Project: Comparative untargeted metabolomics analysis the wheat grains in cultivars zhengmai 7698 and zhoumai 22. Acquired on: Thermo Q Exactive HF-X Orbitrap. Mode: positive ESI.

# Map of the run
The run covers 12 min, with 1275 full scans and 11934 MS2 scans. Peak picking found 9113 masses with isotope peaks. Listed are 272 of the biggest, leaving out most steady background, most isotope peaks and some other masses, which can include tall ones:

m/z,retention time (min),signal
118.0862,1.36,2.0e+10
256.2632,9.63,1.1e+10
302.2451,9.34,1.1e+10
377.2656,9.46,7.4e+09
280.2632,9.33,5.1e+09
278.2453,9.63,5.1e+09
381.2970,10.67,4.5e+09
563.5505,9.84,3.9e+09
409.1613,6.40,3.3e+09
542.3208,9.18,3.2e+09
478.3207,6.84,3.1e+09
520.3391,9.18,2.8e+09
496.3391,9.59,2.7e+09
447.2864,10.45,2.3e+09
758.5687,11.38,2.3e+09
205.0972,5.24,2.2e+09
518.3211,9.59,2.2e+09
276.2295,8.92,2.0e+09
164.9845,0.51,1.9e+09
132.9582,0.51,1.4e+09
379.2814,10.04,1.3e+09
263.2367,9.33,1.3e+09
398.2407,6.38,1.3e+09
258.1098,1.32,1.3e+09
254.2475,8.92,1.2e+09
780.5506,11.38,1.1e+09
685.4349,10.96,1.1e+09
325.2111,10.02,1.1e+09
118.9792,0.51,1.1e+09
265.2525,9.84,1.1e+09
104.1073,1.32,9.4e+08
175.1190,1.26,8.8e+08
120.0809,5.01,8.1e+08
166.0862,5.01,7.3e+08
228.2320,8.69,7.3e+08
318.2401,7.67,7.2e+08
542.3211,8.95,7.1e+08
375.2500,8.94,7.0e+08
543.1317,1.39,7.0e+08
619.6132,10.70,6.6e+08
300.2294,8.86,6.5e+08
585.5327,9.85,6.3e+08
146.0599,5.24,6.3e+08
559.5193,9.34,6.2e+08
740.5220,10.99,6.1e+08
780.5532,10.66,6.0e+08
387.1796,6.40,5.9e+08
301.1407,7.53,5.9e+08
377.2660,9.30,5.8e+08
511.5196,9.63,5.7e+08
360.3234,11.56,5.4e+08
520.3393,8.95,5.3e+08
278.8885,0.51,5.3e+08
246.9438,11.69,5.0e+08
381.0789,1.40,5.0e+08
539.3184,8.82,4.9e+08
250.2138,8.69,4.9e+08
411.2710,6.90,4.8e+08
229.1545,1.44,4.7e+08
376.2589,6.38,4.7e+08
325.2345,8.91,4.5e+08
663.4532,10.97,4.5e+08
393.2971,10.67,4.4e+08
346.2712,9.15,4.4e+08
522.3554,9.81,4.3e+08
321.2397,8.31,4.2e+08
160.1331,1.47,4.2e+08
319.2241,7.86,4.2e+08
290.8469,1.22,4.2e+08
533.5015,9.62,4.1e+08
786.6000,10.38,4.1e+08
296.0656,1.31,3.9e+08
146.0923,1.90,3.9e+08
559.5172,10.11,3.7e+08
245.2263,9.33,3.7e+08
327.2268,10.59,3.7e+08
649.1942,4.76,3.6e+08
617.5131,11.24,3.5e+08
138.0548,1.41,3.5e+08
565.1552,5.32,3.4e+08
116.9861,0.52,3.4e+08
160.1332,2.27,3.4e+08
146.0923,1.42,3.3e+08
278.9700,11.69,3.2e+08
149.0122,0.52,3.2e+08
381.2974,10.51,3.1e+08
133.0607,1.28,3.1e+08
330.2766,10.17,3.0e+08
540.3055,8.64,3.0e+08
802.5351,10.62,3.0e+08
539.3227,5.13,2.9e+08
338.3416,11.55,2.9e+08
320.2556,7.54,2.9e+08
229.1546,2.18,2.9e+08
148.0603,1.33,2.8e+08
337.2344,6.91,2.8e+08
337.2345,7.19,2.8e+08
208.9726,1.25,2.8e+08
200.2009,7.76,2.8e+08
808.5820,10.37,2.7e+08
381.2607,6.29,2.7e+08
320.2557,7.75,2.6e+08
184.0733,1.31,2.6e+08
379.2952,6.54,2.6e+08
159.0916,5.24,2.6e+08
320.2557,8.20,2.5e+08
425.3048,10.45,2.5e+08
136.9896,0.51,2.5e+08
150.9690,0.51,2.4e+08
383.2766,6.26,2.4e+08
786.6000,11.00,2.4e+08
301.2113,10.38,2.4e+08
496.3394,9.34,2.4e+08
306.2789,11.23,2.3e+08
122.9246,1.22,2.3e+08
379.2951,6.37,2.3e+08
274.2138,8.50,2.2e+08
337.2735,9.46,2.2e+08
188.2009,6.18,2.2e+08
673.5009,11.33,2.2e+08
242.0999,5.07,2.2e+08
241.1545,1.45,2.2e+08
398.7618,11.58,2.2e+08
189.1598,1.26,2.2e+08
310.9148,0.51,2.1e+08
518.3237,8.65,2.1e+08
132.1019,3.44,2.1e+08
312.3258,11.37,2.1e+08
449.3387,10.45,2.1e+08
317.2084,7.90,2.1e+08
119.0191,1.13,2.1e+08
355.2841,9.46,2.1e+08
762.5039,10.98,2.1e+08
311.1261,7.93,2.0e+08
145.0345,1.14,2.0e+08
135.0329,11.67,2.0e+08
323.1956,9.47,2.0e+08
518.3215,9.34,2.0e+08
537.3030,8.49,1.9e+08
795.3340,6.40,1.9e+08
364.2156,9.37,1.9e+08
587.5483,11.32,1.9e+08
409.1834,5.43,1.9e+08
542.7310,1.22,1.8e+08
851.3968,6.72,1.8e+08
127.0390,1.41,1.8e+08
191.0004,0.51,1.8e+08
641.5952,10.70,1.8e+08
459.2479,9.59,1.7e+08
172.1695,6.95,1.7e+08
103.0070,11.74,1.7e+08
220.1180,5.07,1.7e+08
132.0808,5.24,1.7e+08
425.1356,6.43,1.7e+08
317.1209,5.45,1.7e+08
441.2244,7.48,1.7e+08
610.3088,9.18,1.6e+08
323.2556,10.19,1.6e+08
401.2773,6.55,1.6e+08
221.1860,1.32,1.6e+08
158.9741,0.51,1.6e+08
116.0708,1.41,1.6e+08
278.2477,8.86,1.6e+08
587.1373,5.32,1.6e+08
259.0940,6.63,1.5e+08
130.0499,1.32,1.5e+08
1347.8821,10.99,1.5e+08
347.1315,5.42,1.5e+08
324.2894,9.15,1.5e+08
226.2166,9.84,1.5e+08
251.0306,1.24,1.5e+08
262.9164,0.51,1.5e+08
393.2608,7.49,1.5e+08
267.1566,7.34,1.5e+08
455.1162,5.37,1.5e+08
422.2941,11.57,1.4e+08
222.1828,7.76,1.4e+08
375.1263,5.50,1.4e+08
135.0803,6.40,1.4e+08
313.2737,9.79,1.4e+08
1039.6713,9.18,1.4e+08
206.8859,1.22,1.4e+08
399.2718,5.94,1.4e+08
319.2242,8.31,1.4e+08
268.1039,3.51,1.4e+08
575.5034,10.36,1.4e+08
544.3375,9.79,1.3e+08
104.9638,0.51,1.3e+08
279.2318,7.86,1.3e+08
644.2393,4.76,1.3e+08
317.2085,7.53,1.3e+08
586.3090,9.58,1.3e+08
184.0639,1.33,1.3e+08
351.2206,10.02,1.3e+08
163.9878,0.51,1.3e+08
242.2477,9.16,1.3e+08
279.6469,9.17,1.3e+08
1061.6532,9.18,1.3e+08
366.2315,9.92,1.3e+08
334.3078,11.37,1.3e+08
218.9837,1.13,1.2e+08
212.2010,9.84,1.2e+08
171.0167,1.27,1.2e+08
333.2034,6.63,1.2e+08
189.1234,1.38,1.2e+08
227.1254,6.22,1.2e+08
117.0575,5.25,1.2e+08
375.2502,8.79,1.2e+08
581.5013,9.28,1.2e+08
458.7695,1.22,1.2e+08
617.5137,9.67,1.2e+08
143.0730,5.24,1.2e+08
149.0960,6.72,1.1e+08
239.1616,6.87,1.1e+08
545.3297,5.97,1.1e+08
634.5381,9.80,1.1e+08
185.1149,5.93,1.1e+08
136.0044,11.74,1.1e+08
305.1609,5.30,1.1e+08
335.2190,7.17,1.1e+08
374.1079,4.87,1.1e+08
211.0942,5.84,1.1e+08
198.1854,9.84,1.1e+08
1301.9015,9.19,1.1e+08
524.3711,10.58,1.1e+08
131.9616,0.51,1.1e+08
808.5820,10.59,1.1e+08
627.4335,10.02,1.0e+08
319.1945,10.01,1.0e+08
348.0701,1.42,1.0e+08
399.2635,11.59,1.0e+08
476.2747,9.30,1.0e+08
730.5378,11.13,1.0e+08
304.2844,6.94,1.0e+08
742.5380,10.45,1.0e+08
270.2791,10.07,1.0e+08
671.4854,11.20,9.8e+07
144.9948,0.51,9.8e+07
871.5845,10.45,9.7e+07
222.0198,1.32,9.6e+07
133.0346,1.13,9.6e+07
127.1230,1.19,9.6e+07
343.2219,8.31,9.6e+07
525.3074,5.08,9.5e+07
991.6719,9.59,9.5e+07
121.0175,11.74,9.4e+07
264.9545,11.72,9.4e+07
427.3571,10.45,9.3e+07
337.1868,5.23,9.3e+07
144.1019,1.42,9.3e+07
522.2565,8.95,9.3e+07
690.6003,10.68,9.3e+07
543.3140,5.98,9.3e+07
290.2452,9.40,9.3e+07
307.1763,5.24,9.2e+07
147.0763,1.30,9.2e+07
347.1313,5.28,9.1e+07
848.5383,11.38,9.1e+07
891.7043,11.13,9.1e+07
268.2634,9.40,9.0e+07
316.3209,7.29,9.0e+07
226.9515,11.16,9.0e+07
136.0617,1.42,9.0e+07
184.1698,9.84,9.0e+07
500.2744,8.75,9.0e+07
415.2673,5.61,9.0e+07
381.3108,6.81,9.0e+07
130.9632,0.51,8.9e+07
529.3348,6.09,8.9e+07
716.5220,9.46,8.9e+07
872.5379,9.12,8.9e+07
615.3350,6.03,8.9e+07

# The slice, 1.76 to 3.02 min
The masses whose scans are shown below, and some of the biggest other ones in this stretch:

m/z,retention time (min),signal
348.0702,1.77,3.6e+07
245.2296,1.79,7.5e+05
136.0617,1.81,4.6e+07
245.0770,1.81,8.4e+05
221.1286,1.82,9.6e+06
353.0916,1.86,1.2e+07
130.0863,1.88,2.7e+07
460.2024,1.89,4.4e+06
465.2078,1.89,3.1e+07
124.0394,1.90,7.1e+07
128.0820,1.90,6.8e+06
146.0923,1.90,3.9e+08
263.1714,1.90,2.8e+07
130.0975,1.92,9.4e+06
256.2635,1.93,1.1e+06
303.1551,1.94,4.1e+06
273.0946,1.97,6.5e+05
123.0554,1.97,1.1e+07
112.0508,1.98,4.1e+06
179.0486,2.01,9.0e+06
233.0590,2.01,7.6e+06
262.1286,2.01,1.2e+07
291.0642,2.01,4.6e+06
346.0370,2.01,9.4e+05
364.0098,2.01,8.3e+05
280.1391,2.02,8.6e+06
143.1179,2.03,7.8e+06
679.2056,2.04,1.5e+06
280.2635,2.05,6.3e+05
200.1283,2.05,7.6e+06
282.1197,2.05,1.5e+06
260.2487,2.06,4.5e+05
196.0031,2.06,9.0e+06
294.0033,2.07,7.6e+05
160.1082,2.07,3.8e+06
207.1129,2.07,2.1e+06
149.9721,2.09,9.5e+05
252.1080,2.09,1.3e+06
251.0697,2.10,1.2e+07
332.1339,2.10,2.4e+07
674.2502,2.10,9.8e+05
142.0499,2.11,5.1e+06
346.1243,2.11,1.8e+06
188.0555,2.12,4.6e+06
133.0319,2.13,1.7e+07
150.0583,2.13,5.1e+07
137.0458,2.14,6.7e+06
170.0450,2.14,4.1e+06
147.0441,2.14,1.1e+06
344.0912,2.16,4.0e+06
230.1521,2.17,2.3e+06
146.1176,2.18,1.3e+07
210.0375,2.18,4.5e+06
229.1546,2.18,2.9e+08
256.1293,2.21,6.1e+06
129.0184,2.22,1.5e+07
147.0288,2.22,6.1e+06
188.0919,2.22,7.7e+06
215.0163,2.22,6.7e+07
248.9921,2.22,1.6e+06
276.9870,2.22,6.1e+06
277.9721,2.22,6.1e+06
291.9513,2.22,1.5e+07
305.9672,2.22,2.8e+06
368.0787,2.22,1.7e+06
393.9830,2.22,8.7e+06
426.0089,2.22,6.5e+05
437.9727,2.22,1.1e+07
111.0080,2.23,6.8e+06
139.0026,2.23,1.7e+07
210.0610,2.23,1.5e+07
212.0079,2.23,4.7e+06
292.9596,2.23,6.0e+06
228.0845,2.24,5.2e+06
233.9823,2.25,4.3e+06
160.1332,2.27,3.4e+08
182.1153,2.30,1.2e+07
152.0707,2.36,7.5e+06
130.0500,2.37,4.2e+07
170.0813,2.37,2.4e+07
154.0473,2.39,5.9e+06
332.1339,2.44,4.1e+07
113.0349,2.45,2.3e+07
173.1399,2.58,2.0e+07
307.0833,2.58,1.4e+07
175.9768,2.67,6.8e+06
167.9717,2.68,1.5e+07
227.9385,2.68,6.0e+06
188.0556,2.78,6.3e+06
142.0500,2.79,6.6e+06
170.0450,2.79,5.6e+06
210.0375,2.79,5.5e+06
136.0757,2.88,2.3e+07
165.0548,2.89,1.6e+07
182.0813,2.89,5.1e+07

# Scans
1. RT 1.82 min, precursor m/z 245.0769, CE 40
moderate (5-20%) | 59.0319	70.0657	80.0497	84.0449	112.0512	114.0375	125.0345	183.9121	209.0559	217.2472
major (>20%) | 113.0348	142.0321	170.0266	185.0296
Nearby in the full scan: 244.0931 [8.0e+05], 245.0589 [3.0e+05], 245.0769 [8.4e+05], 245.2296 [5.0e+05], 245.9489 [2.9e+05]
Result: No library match. No confident formula. Precursor loses C5H8O4 to 113.0348. Small ions: 125.0345 C5H5N2O2+, 113.0348 C4H5N2O2+, 84.0449 C4H6NO+, 80.0497 C5H6N+, 70.0657 C4H8N+. Possible markers: 84.0449 (glutamate or glutamine fragment). The spectrum may be mixed.

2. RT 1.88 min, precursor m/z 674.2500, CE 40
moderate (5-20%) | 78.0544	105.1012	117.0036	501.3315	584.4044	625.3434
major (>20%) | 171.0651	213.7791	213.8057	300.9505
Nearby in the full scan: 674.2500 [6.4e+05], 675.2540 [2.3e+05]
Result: Tentative composition C26H44NO19+. Some main peaks are unassigned, so the spectrum may be mixed.

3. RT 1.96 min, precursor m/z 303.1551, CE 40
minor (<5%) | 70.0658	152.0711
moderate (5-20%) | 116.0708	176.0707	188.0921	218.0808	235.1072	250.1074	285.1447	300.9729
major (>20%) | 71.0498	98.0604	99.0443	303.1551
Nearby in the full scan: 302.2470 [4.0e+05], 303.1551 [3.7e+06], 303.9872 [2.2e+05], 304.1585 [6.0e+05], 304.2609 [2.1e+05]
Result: The ion is C13H23N2O6+.
Annotated peaks: 70.0658 C4H8N+; 71.0498 C4H7O+; 98.0604 C5H8NO+; 99.0443 C5H7O2+; 116.0708 C5H10NO2+ (C8H13NO4 lost); 152.0711 C8H10NO2+ (C5H13NO4 lost); 176.0707 C10H10NO2+; 188.0921 C8H14NO4+ (C5H9NO2 lost); 218.0808 C12H12NO3+; 250.1074 C13H16NO4+ (2 H2O + NH3 lost); 285.1447 C13H21N2O5+ (H2O lost); 303.1551 precursor

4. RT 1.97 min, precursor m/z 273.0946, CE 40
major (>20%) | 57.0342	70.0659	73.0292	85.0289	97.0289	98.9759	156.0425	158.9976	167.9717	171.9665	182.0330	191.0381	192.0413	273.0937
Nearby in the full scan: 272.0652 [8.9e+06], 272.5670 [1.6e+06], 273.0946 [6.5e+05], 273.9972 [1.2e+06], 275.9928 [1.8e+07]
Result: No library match. No confident formula. Precursor loses C3H9NO2 to 182.0330. Small ions: 97.0289 C5H5O2+, 85.0289 C4H5O2+, 73.0292 C3H5O2+, 70.0659 C4H8N+, 57.0342 C3H5O+. Possible markers: 70.0659 (proline immonium). The spectrum may be mixed.

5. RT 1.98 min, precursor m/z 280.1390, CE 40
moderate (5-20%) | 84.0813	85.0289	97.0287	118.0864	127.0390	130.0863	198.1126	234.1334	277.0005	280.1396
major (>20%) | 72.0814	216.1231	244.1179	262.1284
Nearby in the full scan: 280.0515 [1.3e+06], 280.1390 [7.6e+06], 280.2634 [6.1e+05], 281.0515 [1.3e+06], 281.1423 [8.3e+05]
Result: Ion C11H22NO7+, likely [M+H]+ of C11H21NO7; structure open. Likely class: Carboxylic acids and derivatives.
Annotated peaks: 72.0814 C4H10N+; 84.0813 C5H10N+ (C6H12O7 lost); 85.0289 C4H5O2+ (C7H17NO5 lost); 97.0287 C5H5O2+; 118.0864 C5H12NO2+ (C6H10O5 lost); 127.0390 C6H7O3+; 130.0863 C6H12NO2+ (C5H10O5 lost); 198.1126 C10H16NO3+; 216.1231 C10H18NO4+ (CH2O2 + H2O lost); 234.1334 C10H20NO5+ (CH2O2 lost); 244.1179 C11H18NO5+ (2 H2O lost); 262.1284 C11H20NO6+ (H2O lost); 280.1396 precursor
Candidates for C11H21NO7 [M+H]+, with the chance of each: N-(1-Deoxy-1-fructosyl)valine, CC(C)C(NCC1(O)OC(CO)C(O)C1O)C(=O)O, p=9%; CC(C)C(NCC(=O)C(O)C(O)C(O)CO)C(=O)O, p=8%; N-(1-deoxy-fructopyranos-1-yl)-valine betaine, CC(C)C(NCC1(O)OCC(O)C(O)C1O)C(=O)O, p=7%; other, p=76%

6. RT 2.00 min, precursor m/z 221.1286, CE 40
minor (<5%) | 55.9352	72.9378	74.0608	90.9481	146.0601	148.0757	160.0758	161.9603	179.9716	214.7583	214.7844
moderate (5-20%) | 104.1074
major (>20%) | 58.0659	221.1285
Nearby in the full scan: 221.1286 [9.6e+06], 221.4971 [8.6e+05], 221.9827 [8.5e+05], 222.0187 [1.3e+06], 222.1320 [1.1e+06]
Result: The ion is C12H17N2O2+.
Annotated peaks: 58.0659 C3H8N+ (C9H9NO2 lost); 74.0608 C3H8NO+ (C9H9NO lost); 148.0757 C9H10NO+ (C3H7NO lost); 160.0758 C10H10NO+ (C2H7NO lost); 221.1285 precursor

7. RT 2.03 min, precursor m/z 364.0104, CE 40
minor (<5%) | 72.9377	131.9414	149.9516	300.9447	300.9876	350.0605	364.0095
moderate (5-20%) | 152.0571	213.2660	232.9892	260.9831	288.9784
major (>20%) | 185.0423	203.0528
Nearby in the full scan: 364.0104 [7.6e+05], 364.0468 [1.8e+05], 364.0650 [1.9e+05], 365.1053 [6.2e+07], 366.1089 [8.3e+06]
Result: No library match. Tentative formulas, best first: C15H15BrN3OS+ 0.12.

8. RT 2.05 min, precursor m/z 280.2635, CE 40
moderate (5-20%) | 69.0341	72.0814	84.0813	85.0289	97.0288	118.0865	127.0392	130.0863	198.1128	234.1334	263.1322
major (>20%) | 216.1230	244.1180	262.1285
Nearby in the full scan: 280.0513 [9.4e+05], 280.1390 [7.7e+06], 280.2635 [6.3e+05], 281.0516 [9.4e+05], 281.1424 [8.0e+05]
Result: Tentative composition C18H34NO+. The call may need more than this one scan. Some main peaks are unassigned, so the spectrum may be mixed. The spectrum may be mixed.

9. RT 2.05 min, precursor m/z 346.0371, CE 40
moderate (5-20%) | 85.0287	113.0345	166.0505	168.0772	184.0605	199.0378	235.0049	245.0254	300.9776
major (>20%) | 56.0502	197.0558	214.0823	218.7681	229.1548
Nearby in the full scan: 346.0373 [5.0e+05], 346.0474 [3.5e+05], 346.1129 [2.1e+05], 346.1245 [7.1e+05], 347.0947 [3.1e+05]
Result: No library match. No confident formula. Small ions: 113.0345 C4H5N2O2+, 85.0287 C4H5O2+, 56.0502 C3H6N+. The spectrum may be mixed.

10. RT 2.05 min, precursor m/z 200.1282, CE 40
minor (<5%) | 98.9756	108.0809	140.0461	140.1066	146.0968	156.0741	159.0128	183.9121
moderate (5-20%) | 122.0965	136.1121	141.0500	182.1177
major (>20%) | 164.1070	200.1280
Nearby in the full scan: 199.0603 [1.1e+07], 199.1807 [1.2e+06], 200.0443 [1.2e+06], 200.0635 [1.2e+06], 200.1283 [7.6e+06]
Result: Tentative composition C10H18NO3+. The call may need more than this one scan.
Annotated peaks: 108.0809 C7H10N+ (C3H8O3 lost); 122.0965 C8H12N+ (C2H6O3 lost); 136.1121 C9H14N+ (CH2O2 + H2O lost); 140.1066 C8H14NO+ (C2H4O2 lost); 146.0968 C10H12N+ (3 H2O lost); 164.1070 C10H14NO+ (2 H2O lost); 182.1177 C10H16NO2+ (H2O lost); 200.1280 precursor
Candidates for C10H17NO3 [M+H]+, with the chance of each: O=C(O)CC1(O)CCN2CCCC2C1, p=10%; other, p=90%

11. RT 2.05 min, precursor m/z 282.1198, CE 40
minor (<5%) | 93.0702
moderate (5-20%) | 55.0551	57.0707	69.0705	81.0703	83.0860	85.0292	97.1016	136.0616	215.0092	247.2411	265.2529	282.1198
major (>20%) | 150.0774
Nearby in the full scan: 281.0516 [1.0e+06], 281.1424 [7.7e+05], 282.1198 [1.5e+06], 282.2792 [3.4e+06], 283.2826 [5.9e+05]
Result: The ion is C11H16N5O4+.
Annotated peaks: 55.0551 C4H7+; 57.0707 C4H9+; 69.0705 C5H9+; 81.0703 C6H9+; 83.0860 C6H11+ (C5H5N5O4 lost); 85.0292 C4H5O2+ (C7H11N5O2 lost); 97.1016 C7H13+ (C4H3N5O4 lost); 136.0616 C5H6N5+ (C6H10O4 lost); 150.0774 C6H8N5+ (C5H8O4 lost); 282.1198 precursor

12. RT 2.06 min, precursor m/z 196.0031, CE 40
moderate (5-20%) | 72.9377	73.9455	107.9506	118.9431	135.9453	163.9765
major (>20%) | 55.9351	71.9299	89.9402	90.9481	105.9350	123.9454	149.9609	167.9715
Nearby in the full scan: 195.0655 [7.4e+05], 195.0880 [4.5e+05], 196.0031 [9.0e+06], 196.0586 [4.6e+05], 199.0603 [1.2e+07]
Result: Reads as inorganic or metal-containing ion.

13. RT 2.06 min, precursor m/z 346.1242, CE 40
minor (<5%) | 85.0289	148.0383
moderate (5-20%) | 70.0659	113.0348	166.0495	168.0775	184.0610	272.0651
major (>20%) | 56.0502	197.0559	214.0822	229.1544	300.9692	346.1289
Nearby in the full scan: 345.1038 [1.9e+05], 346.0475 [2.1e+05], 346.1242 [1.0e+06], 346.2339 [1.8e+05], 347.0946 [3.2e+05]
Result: Likely 3-(3-amino-3-carboxypropyl)uridine, NC(CCn1c(=O)ccn(C2OC(CO)C(O)C2O)c1=O)C(=O)O (C13H19N3O8, [M+H]+). Likely class: Pyrimidine nucleosides.
Annotated peaks: 56.0502 C3H6N+; 70.0659 C4H8N+; 85.0289 C4H5O2+; 113.0348 C4H5N2O2+; 166.0495 C8H8NO3+ (C5H12N2O5 lost); 168.0775 C7H10N3O2+ (C6H10O6 lost); 184.0610 C8H10NO4+ (C5H10N2O4 lost); 197.0559 C8H9N2O4+ (C5H11NO4 lost); 214.0822 C8H12N3O4+ from *n1ccc(=O)n(CCC(N)C(=O)O)c1=O; 346.1289 precursor
Candidates for C13H19N3O8 [M+H]+, with the chance of each: 3-(3-amino-3-carboxypropyl)uridine, NC(CCn1c(=O)ccn(C2OC(CO)C(O)C2O)c1=O)C(=O)O, p=71%; NCCC(C(=O)O)n1c(=O)ccn(C2OC(CO)C(O)C2O)c1=O, p=3%; other, p=26%

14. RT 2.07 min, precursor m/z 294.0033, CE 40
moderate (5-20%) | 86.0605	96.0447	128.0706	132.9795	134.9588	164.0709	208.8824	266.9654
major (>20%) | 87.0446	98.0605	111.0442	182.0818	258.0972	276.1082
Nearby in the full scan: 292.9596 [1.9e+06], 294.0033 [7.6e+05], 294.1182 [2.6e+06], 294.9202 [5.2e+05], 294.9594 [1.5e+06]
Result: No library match. No confident formula. Small ions: 98.0605 C5H8NO+, 96.0447 C5H6NO+, 87.0446 C4H7O2+, 86.0605 C4H8NO+. The spectrum may be mixed.

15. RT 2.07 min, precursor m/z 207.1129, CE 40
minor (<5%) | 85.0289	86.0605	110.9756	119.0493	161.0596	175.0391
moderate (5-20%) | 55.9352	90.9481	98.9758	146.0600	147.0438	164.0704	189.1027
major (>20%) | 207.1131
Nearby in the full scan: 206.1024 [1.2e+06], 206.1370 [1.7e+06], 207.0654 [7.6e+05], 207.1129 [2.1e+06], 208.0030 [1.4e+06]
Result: Ion C11H15N2O2+, likely [M+H]+ of C11H14N2O2; structure open. The spectrum may be mixed.

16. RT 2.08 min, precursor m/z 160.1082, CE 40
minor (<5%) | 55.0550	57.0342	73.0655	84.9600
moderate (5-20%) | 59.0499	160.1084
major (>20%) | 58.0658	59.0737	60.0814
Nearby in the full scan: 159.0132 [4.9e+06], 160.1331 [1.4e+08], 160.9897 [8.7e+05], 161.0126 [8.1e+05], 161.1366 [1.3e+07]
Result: The ion is C6H14N3O2+.
Annotated peaks: 58.0658 C3H8N+ (C3H6N2O2 lost); 59.0499 C3H7O+ (C3H7N3O lost); 60.0814 C3H10N+ (C3H4N2O2 lost); 160.1084 precursor

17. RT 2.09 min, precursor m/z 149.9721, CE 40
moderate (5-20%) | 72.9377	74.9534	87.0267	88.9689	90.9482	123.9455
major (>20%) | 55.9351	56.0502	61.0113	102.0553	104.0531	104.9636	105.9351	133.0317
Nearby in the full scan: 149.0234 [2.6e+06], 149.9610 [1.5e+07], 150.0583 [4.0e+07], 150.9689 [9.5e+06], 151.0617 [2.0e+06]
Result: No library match. No confident formula. The spectrum may be mixed.

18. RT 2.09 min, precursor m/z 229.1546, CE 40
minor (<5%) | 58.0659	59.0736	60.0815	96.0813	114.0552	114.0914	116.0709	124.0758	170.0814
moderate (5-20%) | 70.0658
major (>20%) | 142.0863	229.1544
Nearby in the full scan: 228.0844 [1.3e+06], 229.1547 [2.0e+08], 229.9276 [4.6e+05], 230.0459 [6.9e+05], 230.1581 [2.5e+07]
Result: The ion is C11H21N2O3+. Likely class: Carboxylic acids and derivatives.
Annotated peaks: 58.0659 C3H8N+ (C8H13NO3 lost); 60.0815 C3H10N+ (C8H11NO3 lost); 70.0658 C4H8N+ (C7H13NO3 lost); 114.0552 C5H8NO2+ (C6H13NO lost); 114.0914 C6H12NO+ (C5H9NO2 lost); 124.0758 C7H10NO+ (C4H11NO2 lost); 142.0863 C7H12NO2+ (C4H9NO lost); 170.0814 C8H12NO3+ (C3H9N lost); 229.1544 precursor

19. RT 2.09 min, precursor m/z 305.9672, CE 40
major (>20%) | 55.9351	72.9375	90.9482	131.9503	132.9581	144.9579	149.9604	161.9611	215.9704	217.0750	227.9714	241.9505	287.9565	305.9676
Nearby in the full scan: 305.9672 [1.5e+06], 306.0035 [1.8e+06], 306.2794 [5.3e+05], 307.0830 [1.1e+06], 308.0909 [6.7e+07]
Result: Reads as inorganic or metal-containing ion. The spectrum may be mixed.

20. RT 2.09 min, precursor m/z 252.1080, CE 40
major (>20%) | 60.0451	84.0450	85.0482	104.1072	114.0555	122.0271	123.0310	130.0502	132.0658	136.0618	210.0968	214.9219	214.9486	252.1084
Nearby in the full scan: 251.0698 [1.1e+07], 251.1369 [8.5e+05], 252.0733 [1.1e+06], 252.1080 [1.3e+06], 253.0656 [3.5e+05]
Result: Tentative composition C9H18NO7+. This scan alone may not settle the call. The spectrum may be mixed.
Annotated peaks: 60.0451 C2H6NO+ (C7H12O6 lost); 84.0450 C4H6NO+ (C5H12O6 lost); 104.1072 C5H14NO+ (C4H4O6 lost); 114.0555 C5H8NO2+ (C4H10O5 lost); 130.0502 C5H8NO3+ (C4H10O4 lost); 132.0658 C5H10NO3+ (C4H8O4 lost); 136.0618 C4H10NO4+ (C5H8O3 lost); 252.1084 precursor
Candidates for C9H17NO7 [M+H]+, with the chance of each: CC(OC(C(N)C=O)C(O)C(O)CO)C(=O)O, p=14%; Muramic acid, CC(OC1C(N)C(O)OC(CO)C1O)C(=O)O, p=3%; other, p=83%

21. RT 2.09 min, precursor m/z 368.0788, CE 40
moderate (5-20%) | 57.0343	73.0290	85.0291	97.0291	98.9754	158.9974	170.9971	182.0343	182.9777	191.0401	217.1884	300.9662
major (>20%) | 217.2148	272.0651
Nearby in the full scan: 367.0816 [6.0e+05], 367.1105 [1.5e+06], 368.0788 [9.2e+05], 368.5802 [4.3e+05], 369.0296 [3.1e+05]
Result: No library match. No confident formula. Small ions: 97.0291 C5H5O2+, 85.0291 C4H5O2+, 73.0290 C3H5O2+, 57.0343 C3H5O+.

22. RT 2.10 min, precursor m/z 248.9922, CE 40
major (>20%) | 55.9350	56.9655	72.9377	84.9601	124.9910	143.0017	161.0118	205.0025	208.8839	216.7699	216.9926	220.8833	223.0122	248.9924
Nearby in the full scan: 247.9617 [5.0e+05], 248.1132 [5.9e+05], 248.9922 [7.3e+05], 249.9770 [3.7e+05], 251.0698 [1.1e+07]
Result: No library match. No confident formula. Precursor loses CO2 to 205.0025. The spectrum may be mixed.

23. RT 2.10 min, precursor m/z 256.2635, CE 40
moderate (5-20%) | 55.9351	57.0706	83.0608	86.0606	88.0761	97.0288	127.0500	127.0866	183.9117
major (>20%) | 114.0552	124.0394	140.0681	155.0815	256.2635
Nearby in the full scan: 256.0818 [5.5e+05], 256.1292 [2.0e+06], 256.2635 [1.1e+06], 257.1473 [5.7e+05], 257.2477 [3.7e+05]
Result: Tentative composition C16H34NO+. The call may need more than this one scan. Some main peaks are unassigned, so the spectrum may be mixed. The spectrum may be mixed.

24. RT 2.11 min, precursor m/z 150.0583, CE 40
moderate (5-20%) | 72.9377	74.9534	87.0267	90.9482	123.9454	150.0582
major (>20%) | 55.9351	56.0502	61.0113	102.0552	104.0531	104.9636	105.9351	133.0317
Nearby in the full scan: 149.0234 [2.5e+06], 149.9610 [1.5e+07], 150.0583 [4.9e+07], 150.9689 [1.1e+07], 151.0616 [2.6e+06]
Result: Likely Methionine, CSCCC(N)C(=O)O (C5H11NO2S, [M+H]+). Likely class: Carboxylic acids and derivatives.
Annotated peaks: 56.0502 C3H6N+ (C2H6O2S lost); 61.0113 C2H5S+ (C3H7NO2 lost); 87.0267 C4H7S+ (CH5NO2 lost); 102.0552 C4H8NO2+ (CH4S lost); 104.0531 C4H10NS+ (CH2O2 lost); 133.0317 C5H9O2S+ (NH3 lost); 150.0582 precursor
Candidates for C5H11NO2S [M+H]+, with the chance of each: Methionine, CSCCC(N)C(=O)O, p=79%; other, p=21%

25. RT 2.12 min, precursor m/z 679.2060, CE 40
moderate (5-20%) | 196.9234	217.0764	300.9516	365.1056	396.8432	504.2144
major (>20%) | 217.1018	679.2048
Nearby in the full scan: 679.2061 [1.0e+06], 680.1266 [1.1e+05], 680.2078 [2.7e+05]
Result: [M+Na]+ of C26H40O19; a weak lead is COc1cc(OC2OC(COC3OC(COC4OC(CO)C(O)C(O)C4O)C(O)C(O)C3O)C(O)C(O)C2O)cc(OC)c1O or something close to it. Another ion of the same compound would help confirm this.
Annotated peaks: 217.1018 C17H13+; 365.1056 C12H22NaO11+; 679.2048 precursor

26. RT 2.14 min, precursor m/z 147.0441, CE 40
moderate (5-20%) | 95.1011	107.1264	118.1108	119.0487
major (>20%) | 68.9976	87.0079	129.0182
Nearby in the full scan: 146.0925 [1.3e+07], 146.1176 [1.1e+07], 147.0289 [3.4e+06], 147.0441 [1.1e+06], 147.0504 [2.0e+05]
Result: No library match. No confident formula. Precursor loses C6H6 to 68.9976. The spectrum may be mixed.

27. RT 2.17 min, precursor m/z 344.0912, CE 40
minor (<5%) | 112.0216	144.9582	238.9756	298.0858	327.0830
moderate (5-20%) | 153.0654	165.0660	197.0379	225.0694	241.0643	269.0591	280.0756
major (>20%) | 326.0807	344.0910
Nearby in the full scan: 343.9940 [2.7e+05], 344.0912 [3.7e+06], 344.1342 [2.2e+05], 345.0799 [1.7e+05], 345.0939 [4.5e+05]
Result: Ion C13H18N3O6S+, likely [M+H]+ of C13H17N3O6S; structure open.
Annotated peaks: 112.0216 C5H6NS+; 153.0654 C7H9N2O2+ (C6H9NO4S lost); 165.0660 C8H9N2O2+ (C5H9NO4S lost); 197.0379 C8H9N2O2S+ (C5H9NO4 lost); 225.0694 C10H13N2O2S+ (C3H5NO4 lost); 241.0643 C10H13N2O3S+ (C3H5NO3 lost); 269.0591 C11H13N2O4S+ (C2H5NO2 lost); 280.0756 C12H14N3O3S+ (CH2O2 + H2O lost); 298.0858 C12H16N3O4S+ (CH2O2 lost); 326.0807 C13H16N3O5S+ (H2O lost); 344.0910 precursor

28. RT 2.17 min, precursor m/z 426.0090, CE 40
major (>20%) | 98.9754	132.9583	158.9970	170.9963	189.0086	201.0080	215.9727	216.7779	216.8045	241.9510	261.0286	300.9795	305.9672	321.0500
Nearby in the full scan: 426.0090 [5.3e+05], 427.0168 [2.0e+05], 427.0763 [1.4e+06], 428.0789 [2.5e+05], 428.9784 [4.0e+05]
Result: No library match. No confident formula.

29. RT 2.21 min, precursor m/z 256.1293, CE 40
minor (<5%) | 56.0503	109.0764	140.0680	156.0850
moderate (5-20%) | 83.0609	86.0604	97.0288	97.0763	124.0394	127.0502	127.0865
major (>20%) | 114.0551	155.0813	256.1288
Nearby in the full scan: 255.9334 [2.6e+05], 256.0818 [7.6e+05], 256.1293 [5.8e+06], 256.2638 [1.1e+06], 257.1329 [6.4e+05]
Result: The ion is C11H18N3O4+. Likely class: Carboxylic acids and derivatives.
Annotated peaks: 83.0609 C4H7N2+ (C7H11NO4 lost); 86.0604 C4H8NO+ (C7H10N2O3 lost); 97.0288 C5H5O2+ (C6H13N3O2 lost); 97.0763 C5H9N2+ (C6H9NO4 lost); 114.0551 C5H8NO2+ (C6H10N2O2 lost); 124.0394 C6H6NO2+ (C5H12N2O2 lost); 127.0502 C5H7N2O2+ (C6H11NO2 lost); 127.0865 C6H11N2O+ (C5H7NO3 lost); 155.0813 C7H11N2O2+ (C4H7NO2 lost); 256.1288 precursor

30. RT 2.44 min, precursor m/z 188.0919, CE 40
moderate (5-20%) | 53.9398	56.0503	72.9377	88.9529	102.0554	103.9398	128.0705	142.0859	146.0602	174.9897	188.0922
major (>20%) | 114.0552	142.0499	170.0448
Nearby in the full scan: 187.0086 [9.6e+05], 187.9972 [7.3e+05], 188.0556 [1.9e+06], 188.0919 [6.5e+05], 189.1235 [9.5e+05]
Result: The ion is C8H14NO4+. Likely class: Carboxylic acids and derivatives.
Annotated peaks: 56.0503 C3H6N+ (C5H8O4 lost); 102.0554 C4H8NO2+ (C4H6O2 lost); 114.0552 C5H8NO2+ (C3H6O2 lost); 128.0705 C6H10NO2+ (C2H4O2 lost); 142.0499 C6H8NO3+ (C2H6O lost); 142.0859 C7H12NO2+ (CH2O2 lost); 188.0922 precursor

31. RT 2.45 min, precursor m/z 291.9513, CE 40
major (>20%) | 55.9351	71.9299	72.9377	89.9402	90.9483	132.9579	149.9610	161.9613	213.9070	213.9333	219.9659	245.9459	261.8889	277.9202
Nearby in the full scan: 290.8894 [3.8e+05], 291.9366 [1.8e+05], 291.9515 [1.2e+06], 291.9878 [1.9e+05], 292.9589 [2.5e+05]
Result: Reads as inorganic or metal-containing ion.

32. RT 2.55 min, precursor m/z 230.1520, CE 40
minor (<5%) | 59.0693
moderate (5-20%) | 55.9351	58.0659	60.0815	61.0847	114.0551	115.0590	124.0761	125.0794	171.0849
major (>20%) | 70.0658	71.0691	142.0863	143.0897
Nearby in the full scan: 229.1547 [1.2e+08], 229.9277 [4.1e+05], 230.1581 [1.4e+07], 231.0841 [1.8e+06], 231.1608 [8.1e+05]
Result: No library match. No confident formula. Small ions: 124.0761 C7H10NO+, 114.0551 C5H8NO2+, 70.0658 C4H8N+, 60.0815 C3H10N+, 58.0659 C3H8N+. Possible markers: 70.0658 (proline immonium). The spectrum may be mixed.

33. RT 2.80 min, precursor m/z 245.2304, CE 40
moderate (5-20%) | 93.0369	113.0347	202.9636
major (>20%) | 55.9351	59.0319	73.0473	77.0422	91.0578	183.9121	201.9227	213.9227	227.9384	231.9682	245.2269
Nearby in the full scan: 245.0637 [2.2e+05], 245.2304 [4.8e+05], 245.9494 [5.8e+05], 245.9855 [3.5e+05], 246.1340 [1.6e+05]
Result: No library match. No confident formula. The spectrum may be mixed.

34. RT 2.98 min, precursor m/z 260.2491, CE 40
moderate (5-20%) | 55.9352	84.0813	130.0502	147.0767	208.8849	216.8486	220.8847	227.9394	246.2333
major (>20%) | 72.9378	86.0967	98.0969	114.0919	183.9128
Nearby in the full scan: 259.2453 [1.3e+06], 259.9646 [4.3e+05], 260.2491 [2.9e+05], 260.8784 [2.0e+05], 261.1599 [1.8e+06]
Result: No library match. No confident formula. The spectrum may be mixed.

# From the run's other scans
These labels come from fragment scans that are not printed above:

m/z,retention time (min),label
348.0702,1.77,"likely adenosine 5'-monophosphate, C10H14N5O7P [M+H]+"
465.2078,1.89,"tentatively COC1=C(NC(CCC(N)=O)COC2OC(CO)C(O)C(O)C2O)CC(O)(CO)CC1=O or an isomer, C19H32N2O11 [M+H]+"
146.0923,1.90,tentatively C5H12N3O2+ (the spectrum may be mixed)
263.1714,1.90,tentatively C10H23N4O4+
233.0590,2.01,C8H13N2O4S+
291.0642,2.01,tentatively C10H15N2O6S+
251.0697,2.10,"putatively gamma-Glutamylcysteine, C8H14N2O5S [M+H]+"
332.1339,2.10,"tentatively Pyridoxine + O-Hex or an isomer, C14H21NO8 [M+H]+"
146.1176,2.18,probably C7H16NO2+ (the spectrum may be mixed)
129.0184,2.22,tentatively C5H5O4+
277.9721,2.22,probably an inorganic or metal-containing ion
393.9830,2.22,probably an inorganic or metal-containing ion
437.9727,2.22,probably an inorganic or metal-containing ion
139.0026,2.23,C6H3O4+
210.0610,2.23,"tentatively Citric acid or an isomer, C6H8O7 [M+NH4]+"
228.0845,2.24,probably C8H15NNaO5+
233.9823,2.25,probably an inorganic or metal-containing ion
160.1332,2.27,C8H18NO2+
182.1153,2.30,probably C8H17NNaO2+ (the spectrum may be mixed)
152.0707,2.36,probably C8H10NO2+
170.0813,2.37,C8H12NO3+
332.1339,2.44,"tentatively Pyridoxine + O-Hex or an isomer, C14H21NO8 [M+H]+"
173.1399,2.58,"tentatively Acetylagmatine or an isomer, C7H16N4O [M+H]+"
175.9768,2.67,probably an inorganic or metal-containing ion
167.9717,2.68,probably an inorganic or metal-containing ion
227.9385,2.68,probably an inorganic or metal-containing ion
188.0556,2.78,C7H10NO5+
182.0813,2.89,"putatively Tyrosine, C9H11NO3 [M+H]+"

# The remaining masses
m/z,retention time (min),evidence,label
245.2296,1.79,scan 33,not assigned
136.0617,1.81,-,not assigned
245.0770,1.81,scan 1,not assigned
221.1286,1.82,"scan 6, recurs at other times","C12H17N2O2+ (perhaps background, or a peak's tail)"
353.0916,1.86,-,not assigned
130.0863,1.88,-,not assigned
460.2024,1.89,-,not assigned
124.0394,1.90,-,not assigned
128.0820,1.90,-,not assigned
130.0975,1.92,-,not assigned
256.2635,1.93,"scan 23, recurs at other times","tentatively C16H34NO+ (the spectrum may be mixed) (perhaps background, or a peak's tail)"
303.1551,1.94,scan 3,C13H23N2O6+
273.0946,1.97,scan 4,not assigned
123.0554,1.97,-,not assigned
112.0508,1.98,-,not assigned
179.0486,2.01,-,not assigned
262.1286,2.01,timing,probably [M+H-H2O]+ of the molecule that gives 280.1391 (C11H21NO7)
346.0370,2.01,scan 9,not assigned
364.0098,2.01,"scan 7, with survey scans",probably an isotope peak of 362.0106
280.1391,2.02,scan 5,probably C11H21NO7 [M+H]+
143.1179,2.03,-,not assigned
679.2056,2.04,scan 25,"tentatively COc1cc(OC2OC(COC3OC(COC4OC(CO)C(O)C(O)C4O)C(O)C(O)C3O)C(O)C(O)C2O)cc(OC)c1O or an isomer, C26H40O19 [M+Na]+"
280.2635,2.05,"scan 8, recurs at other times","tentatively C18H34NO+ (the spectrum may be mixed) (perhaps background, or a peak's tail)"
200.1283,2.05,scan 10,tentatively C10H18NO3+
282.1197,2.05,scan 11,C11H16N5O4+
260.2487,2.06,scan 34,not assigned
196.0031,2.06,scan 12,probably an inorganic or metal-containing ion
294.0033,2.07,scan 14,not assigned
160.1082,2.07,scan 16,C6H14N3O2+
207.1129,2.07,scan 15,probably C11H14N2O2 [M+H]+ (the spectrum may be mixed)
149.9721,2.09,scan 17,not assigned
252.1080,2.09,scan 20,tentatively C9H18NO7+ (the spectrum may be mixed)
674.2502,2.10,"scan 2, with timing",probably [M+NH4]+ of the molecule that gives 679.2056 (C26H40O19)
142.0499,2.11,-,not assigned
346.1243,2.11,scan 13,"likely 3-(3-amino-3-carboxypropyl)uridine, C13H19N3O8 [M+H]+"
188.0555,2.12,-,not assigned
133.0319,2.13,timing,probably [M+H-NH3]+ of the molecule that gives 150.0583 (likely Methionine)
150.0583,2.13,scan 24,"likely Methionine, C5H11NO2S [M+H]+"
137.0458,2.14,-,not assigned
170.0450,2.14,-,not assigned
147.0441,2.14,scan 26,not assigned
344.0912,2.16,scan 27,probably C13H17N3O6S [M+H]+
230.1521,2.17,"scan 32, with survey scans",probably an isotope peak of 229.1546
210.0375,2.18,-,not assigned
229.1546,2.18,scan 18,C11H21N2O3+
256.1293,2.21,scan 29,C11H18N3O4+
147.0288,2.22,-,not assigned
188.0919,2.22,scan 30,C8H14NO4+
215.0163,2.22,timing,probably [M+Na]+ of the molecule that gives 210.0610 (tentatively Citric acid or an isomer)
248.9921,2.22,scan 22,not assigned
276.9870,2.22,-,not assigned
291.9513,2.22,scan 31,probably an inorganic or metal-containing ion
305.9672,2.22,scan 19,probably an inorganic or metal-containing ion
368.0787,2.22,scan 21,not assigned
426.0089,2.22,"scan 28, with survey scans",probably an isotope peak of 423.0083
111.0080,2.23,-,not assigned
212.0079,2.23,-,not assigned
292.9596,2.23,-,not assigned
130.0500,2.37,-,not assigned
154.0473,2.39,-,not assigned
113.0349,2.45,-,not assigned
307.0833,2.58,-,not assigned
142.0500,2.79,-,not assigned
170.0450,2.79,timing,probably [M+H-H2O]+ of the molecule that gives 188.0556 (C7H9NO5)
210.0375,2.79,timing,probably [M+Na]+ of the molecule that gives 188.0556 (C7H9NO5)
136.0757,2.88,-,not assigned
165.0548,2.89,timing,probably [M+H-NH3]+ of the molecule that gives 182.0813 (putatively Tyrosine)

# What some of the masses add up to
- At 2.02 min, 2 masses probably come from one molecule, C11H21NO7: 280.1391 [M+H]+ and 262.1286 [M+H-H2O]+.
- At 2.04 min, 2 masses probably come from one molecule, tentatively COc1cc(OC2OC(COC3OC(COC4OC(CO)C(O)C(O)C4O)C(O)C(O)C3O)C(O)C(O)C2O)cc(OC)c1O or an isomer (C26H40O19): 679.2056 [M+Na]+ and 674.2502 [M+NH4]+.
- At 2.13 min, 2 masses probably come from one molecule, likely Methionine (C5H11NO2S): 150.0583 [M+H]+ and 133.0319 [M+H-NH3]+.
- At 2.23 min, 2 masses probably come from one molecule, tentatively Citric acid or an isomer (C6H8O7): 210.0610 [M+NH4]+ and 215.0163 [M+Na]+.
- At 2.78 min, 3 masses probably come from one molecule, C7H9NO5: 188.0556 [M+H]+, 210.0375 [M+Na]+ and 170.0450 [M+H-H2O]+.
- At 2.89 min, 2 masses probably come from one molecule, putatively Tyrosine (C9H11NO3): 182.0813 [M+H]+ and 165.0548 [M+H-NH3]+.